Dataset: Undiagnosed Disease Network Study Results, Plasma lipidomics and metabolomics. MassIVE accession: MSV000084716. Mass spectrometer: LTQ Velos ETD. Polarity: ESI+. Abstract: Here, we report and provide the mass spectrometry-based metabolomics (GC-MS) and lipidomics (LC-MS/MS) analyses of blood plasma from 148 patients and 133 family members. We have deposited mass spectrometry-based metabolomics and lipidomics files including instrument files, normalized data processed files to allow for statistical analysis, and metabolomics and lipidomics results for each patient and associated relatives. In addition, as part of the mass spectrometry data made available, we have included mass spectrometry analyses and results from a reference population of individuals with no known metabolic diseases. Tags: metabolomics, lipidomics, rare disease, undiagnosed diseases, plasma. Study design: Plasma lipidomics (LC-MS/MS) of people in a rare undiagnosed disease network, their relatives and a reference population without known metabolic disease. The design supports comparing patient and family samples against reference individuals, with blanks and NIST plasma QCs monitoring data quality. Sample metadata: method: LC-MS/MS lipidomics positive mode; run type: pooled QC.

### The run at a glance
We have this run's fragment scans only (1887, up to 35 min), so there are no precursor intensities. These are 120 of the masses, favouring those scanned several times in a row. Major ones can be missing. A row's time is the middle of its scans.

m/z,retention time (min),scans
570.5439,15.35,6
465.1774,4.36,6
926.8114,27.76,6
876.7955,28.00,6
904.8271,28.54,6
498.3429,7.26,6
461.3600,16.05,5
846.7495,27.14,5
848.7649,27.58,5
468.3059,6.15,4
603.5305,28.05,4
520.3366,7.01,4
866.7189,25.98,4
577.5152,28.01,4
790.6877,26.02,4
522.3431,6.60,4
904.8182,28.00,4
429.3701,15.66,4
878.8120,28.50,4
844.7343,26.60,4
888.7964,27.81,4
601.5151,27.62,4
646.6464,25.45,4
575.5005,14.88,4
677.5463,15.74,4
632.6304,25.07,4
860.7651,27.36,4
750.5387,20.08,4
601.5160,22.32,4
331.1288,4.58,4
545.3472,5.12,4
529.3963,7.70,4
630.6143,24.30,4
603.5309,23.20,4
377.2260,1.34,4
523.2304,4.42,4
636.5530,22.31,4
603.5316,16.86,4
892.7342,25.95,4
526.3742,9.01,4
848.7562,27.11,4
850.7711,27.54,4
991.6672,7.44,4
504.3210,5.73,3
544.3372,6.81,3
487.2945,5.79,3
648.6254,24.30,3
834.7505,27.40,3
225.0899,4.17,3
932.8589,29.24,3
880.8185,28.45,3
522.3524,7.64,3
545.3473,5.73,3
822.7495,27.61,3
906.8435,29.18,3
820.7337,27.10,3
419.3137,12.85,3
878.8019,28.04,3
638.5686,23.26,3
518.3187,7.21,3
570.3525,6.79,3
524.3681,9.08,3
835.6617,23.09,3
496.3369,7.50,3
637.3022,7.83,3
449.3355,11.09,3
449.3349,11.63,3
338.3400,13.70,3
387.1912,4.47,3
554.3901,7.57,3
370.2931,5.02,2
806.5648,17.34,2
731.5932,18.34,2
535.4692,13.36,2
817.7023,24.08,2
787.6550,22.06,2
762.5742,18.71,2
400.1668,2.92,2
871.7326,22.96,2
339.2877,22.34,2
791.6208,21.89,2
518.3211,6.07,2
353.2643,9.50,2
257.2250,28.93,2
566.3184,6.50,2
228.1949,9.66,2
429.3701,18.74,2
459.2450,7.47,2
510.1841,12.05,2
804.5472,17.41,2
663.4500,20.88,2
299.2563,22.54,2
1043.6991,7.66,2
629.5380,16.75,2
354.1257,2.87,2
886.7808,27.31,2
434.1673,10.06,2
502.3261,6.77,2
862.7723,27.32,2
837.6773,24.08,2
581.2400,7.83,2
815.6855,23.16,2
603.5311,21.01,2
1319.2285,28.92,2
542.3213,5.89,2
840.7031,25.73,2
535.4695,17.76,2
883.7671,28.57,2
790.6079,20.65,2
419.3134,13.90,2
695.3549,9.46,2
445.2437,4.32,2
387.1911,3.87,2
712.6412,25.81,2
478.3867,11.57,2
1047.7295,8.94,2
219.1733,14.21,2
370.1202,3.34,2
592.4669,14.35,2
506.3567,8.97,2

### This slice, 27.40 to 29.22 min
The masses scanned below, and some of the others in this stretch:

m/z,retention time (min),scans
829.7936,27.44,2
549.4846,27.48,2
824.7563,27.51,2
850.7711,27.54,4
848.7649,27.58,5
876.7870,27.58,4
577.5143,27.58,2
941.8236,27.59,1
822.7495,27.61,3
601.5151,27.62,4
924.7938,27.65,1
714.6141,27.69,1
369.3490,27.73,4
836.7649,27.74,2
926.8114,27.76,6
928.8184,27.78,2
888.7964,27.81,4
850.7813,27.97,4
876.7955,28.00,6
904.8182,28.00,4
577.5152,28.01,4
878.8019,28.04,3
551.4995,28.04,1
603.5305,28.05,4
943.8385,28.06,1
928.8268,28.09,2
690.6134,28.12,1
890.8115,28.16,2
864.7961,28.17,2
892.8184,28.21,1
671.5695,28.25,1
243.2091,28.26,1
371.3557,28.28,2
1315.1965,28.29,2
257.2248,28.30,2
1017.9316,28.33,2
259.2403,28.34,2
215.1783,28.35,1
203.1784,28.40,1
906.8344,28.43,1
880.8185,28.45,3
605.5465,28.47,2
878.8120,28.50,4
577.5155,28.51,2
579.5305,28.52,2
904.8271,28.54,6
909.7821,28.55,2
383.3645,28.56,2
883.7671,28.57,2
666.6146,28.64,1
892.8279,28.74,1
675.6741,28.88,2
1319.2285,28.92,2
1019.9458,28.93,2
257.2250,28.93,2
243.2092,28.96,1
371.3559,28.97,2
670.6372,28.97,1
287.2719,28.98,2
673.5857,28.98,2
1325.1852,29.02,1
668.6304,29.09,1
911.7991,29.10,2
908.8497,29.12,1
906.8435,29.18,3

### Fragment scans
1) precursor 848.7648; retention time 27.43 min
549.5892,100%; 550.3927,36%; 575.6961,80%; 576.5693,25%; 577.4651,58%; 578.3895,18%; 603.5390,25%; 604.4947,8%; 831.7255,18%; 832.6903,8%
Best ion formula, uncertain: C53H102NO6+.

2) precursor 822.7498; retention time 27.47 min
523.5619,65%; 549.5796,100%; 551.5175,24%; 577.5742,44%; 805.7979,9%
Ion formula C51H100NO6+; adduct and structure open. A better scan would help confirm this.

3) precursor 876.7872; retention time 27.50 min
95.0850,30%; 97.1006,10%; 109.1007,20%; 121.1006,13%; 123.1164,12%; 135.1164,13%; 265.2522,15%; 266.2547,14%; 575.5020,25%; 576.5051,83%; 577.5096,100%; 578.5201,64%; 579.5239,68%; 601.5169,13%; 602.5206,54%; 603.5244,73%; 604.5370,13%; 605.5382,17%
Best ion formula, uncertain: C55H104NO6+. What was isolated is the M+2 isotope of that ion.

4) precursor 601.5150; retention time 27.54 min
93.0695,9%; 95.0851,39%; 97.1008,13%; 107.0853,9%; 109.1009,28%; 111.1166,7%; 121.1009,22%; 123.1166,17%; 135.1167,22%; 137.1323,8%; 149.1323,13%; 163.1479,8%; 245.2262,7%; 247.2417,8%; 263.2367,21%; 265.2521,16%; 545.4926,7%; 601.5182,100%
Likely formula C39H70O5 ([M+H-H2O]+, ion C39H69O4+). (p = 0.85).
Annotated peaks:
  601.5182 = precursor
  545.4926 = C36H65O3+
  265.2521 = C18H33O+
  263.2367 = C18H31O+
  247.2417 = C18H31+
  245.2262 = C18H29+
  163.1479 = C12H19+
  149.1323 = C11H17+
  137.1323 = C10H17+
  135.1167 = C10H15+
  123.1166 = C9H15+
  121.1009 = C9H13+
  111.1166 = C8H15+
  109.1009 = C8H13+
  107.0853 = C8H11+
  97.1008 = C7H13+
  95.0851 = C7H11+
  93.0695 = C7H9+

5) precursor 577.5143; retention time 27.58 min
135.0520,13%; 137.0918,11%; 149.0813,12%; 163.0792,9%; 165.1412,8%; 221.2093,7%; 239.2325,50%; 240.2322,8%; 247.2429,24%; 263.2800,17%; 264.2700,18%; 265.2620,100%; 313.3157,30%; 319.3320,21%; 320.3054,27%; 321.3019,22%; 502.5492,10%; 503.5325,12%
Ion formula C37H69O4+; adduct and structure open. A better scan would help confirm this.

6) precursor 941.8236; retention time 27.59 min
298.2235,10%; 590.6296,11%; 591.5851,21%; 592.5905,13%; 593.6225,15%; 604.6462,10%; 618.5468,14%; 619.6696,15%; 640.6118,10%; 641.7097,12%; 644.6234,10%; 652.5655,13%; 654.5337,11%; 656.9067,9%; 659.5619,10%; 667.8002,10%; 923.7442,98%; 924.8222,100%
Best ion formula, uncertain: C59H109N2O6+. Another ion of the same compound would help confirm this.

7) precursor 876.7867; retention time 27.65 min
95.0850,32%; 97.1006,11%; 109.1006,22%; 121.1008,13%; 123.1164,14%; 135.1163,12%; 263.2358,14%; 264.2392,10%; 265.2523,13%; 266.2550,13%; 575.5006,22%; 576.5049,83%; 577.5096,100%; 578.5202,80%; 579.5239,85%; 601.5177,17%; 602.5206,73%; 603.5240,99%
Best ion formula, uncertain: C55H104NO6+. What was isolated is the M+2 isotope of that ion.

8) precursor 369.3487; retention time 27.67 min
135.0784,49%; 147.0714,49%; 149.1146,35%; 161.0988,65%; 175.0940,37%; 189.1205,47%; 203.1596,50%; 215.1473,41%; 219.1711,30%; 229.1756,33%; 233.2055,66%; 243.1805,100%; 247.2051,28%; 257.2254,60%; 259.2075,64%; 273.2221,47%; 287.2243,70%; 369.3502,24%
Ion formula C27H45+; adduct and structure open. A better scan would help confirm this. Much of the strong signal is not assigned to this ion.

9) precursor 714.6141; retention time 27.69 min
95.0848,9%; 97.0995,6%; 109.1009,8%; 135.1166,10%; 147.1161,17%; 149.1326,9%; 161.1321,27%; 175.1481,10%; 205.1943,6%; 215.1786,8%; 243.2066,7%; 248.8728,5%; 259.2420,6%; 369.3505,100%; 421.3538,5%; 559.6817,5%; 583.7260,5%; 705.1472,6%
cholesteryl ester; CE 22:6; C49H76O2; [M+NH4]+.
Annotated peaks:
  369.3505 = C27H45+
  259.2420 = C19H31+
  215.1786 = C16H23+
  205.1943 = C15H25+
  175.1481 = C13H19+
  161.1321 = C12H17+
  149.1326 = C11H17+
  147.1161 = C11H15+
  135.1166 = C10H15+
  109.1009 = C8H13+
  95.0848 = C7H11+

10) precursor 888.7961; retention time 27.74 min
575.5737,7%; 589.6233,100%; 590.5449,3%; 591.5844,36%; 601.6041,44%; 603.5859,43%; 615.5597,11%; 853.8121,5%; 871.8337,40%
Best ion formula, uncertain: C56H106NO6+. A better scan would help confirm this.

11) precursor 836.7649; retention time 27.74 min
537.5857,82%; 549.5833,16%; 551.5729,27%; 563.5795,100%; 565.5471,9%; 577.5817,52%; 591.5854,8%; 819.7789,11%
Ion formula C52H102NO6+; adduct and structure open. A better scan would help confirm this.

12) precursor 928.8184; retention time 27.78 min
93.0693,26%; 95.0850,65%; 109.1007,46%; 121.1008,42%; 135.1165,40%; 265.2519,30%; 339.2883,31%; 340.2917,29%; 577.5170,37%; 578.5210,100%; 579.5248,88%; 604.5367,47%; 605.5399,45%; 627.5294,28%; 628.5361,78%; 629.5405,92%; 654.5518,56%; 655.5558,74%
Ion formula C59H108NO6+; adduct and structure open. What was isolated is the M+2 isotope of that ion.

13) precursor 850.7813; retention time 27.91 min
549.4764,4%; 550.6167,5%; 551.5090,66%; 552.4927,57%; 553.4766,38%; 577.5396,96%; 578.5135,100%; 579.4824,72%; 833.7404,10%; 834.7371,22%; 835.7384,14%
Ion formula C53H104NO6+; adduct and structure open. (p = 0.96).
Annotated peaks:
  579.4824 = C35H65NO5+•
  578.5135 = C36H68NO4+

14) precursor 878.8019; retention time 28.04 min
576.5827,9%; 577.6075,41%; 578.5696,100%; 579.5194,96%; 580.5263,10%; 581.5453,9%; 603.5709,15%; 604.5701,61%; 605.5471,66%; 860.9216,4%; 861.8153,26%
Best ion formula, uncertain: C55H106NO6+. What was isolated is the M+2 isotope of that ion.

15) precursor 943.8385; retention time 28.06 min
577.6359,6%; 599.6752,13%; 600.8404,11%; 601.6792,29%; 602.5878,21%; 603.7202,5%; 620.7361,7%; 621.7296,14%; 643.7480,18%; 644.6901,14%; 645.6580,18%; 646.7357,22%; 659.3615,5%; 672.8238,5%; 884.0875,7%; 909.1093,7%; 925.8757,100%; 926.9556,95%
Best ion formula, uncertain: C59H111N2O6+. Another ion of the same compound would help confirm this.

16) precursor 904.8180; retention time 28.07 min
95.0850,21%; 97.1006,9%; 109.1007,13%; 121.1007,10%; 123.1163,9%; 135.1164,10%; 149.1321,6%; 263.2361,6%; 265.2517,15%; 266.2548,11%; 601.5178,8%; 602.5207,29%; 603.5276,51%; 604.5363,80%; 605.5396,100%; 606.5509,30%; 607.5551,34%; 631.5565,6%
Ion formula C57H108NO6+; adduct and structure open. What was isolated is the M+2 isotope of that ion.

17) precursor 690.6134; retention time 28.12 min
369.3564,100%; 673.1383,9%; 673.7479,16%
Best ion formula, uncertain: C47H80NO2+.

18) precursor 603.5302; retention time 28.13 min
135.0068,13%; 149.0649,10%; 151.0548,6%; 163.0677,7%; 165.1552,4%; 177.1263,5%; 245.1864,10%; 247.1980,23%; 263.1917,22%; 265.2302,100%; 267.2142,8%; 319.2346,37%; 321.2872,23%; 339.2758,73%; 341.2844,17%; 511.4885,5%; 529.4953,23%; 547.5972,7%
Best ion formula, uncertain: C39H71O4+. A better scan would help confirm this.

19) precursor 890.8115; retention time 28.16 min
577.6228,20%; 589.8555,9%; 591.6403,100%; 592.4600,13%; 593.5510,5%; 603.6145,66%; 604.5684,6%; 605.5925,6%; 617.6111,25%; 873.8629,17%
Ion formula C56H108NO6+; adduct and structure open. A better scan would help confirm this.

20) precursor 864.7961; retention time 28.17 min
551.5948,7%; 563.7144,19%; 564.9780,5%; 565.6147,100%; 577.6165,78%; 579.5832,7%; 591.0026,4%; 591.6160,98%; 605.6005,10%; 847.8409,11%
Ion formula C54H106NO6+; adduct and structure open. A better scan would help confirm this.

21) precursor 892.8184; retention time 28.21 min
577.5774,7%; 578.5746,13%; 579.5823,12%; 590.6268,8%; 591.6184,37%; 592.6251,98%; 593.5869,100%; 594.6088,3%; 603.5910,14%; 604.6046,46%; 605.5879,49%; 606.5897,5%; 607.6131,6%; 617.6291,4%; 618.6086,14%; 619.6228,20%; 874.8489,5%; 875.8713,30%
Best ion formula, uncertain: C56H108NO6+. What was isolated is the M+2 isotope of that ion.

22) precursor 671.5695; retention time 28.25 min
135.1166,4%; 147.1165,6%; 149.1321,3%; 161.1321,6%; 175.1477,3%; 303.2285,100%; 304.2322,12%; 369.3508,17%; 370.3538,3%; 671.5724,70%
A weak lead: CE 18:2, C45H76O2, [M+Na]+. (p = 0.57).
Annotated peaks:
  671.5724 = precursor
  369.3508 = C27H45+
  303.2285 = C18H32NaO2+
  161.1321 = C12H17+
  147.1165 = C11H15+

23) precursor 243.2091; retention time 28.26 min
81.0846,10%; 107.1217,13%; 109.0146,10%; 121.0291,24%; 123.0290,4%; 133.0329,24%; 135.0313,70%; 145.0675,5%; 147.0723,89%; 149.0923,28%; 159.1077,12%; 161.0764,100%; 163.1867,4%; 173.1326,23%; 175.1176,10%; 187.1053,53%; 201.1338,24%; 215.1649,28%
Ion formula C18H27+; adduct and structure open. A better scan would help confirm this. Much of the strong signal is not assigned to this ion.

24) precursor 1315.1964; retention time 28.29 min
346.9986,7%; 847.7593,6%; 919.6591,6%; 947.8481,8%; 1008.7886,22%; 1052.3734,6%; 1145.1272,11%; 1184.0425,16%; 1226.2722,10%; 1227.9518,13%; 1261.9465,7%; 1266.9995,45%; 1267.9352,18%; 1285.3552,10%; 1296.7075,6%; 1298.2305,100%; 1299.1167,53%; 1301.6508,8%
Ion formula C90H156NO4+; adduct and structure open. Another ion of the same compound would help confirm this. Much of the strong signal is not assigned to this ion.

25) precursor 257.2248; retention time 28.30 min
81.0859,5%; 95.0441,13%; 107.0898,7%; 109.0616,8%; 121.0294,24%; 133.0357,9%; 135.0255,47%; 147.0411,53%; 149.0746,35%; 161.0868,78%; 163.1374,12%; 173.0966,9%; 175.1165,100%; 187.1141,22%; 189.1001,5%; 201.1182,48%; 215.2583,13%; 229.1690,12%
Ion formula C19H29+; adduct and structure open. A better scan would help confirm this. Much of the strong signal is not assigned to this ion.

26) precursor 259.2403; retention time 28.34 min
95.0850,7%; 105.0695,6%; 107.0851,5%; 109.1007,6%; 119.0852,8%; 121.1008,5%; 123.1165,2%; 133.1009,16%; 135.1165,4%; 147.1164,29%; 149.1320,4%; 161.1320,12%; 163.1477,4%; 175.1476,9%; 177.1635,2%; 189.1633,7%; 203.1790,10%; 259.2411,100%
Ion formula C19H31+; adduct and structure open. (p = 0.95).
Annotated peaks:
  259.2411 = precursor
  203.1790 = C15H23+
  189.1633 = C14H21+
  177.1635 = C13H21+
  175.1476 = C13H19+
  163.1477 = C12H19+
  161.1320 = C12H17+
  149.1320 = C11H17+
  147.1164 = C11H15+
  135.1165 = C10H15+
  133.1009 = C10H13+
  123.1165 = C9H15+
  121.1008 = C9H13+
  119.0852 = C9H11+
  109.1007 = C8H13+
  107.0851 = C8H11+
  105.0695 = C8H9+
  95.0850 = C7H11+

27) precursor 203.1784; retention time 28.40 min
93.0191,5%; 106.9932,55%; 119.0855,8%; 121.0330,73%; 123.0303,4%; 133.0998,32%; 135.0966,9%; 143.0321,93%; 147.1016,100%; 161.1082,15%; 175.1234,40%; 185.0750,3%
Best ion formula, uncertain: C15H23+. Possibly formed in the source. Much of the strong signal is not assigned to this ion.

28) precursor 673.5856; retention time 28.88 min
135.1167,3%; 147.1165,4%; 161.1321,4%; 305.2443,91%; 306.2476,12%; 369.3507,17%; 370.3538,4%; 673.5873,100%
Likely formula C45H78O2 ([M+Na]+, ion C45H78NaO2+). (p = 0.97).
Annotated peaks:
  673.5873 = precursor
  369.3507 = C27H45+
  305.2443 = C18H34NaO2+
  161.1321 = C12H17+
  147.1165 = C11H15+

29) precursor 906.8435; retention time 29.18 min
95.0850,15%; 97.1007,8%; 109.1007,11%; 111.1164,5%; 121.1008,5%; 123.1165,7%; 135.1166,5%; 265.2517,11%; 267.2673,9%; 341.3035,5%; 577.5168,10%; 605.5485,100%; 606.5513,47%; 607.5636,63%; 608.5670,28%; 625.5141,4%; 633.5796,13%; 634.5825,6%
[M+NH4]+ of TG 54:1, C57H108O6 (rule-based lipid annotation). Only the total of carbons and double bonds is known.
Annotated peaks:
  633.5796 = C41H77O4+
  607.5636 = C39H75O4+
  605.5485 = C39H73O4+
  577.5168 = C37H69O4+
  341.3035 = C21H41O3+
  267.2673 = C18H35O+
  265.2517 = C18H33O+
  135.1166 = C10H15+
  123.1165 = C9H15+
  121.1008 = C9H13+
  111.1164 = C8H15+
  109.1007 = C8H13+
  97.1007 = C7H13+
  95.0850 = C7H11+

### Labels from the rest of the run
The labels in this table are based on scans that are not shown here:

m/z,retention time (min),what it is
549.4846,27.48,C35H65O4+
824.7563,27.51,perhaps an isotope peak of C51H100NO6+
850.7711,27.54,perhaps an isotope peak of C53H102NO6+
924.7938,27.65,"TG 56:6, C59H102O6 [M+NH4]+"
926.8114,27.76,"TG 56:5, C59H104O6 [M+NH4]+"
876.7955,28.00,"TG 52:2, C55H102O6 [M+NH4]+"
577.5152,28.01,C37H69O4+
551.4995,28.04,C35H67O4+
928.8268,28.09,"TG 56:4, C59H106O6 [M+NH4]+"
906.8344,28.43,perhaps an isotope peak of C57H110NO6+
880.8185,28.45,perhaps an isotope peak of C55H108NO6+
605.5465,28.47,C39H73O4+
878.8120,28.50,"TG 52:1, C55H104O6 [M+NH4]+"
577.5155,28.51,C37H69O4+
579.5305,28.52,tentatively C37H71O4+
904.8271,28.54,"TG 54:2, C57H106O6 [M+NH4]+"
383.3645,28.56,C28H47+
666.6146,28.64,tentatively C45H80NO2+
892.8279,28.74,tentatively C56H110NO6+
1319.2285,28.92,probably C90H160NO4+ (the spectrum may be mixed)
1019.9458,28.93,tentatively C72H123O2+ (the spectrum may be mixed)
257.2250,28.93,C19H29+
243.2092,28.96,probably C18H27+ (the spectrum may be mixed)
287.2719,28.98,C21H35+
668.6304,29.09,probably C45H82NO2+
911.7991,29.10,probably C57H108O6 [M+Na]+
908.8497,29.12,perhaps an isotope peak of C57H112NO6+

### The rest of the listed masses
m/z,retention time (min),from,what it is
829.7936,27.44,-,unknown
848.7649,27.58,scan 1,tentatively C53H102NO6+
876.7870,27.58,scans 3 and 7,perhaps an isotope peak of C55H104NO6+
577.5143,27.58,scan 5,probably C37H69O4+
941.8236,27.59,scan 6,tentatively C59H109N2O6+
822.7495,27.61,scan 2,probably C51H100NO6+
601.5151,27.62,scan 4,probably C39H70O5 [M+H-H2O]+
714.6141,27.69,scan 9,"CE 22:6, C49H76O2 [M+NH4]+"
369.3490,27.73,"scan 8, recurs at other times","probably C27H45+ (the spectrum may be mixed) (perhaps background, or a peak's tail)"
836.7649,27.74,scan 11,probably C52H102NO6+
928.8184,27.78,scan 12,perhaps an isotope peak of C59H108NO6+
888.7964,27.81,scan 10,tentatively C56H106NO6+
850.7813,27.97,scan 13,C53H104NO6+
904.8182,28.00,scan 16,perhaps an isotope peak of C57H108NO6+
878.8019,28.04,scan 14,perhaps an isotope peak of C55H106NO6+
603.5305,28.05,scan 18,tentatively C39H71O4+
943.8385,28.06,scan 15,tentatively C59H111N2O6+
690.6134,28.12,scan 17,tentatively C47H80NO2+
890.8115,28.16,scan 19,probably C56H108NO6+
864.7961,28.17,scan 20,probably C54H106NO6+
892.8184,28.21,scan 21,perhaps an isotope peak of C56H108NO6+
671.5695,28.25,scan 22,"tentatively CE 18:2, C45H76O2 [M+Na]+"
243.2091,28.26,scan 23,probably C18H27+ (the spectrum may be mixed)
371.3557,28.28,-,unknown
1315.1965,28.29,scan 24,probably C90H156NO4+ (the spectrum may be mixed)
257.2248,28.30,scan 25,probably C19H29+ (the spectrum may be mixed)
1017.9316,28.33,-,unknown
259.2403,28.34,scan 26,C19H31+
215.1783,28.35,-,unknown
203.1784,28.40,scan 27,tentatively C15H23+ (the spectrum may be mixed)
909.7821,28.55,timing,probably [M+Na]+ of the molecule that gives 904.8271 (TG 54:2)
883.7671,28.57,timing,probably [M+Na]+ of the molecule that gives 878.8120 (TG 52:1)
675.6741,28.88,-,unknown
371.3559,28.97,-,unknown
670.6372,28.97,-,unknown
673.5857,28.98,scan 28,probably C45H78O2 [M+Na]+
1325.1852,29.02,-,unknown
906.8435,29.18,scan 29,"TG 54:1, C57H108O6 [M+NH4]+"

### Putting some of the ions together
- At 28.50 min, 2 masses probably come from one molecule, TG 52:1 (C55H104O6): 878.8120 [M+NH4]+ and 883.7671 [M+Na]+.
- At 28.54 min, 2 masses probably come from one molecule, TG 54:2 (C57H106O6): 904.8271 [M+NH4]+ and 909.7821 [M+Na]+.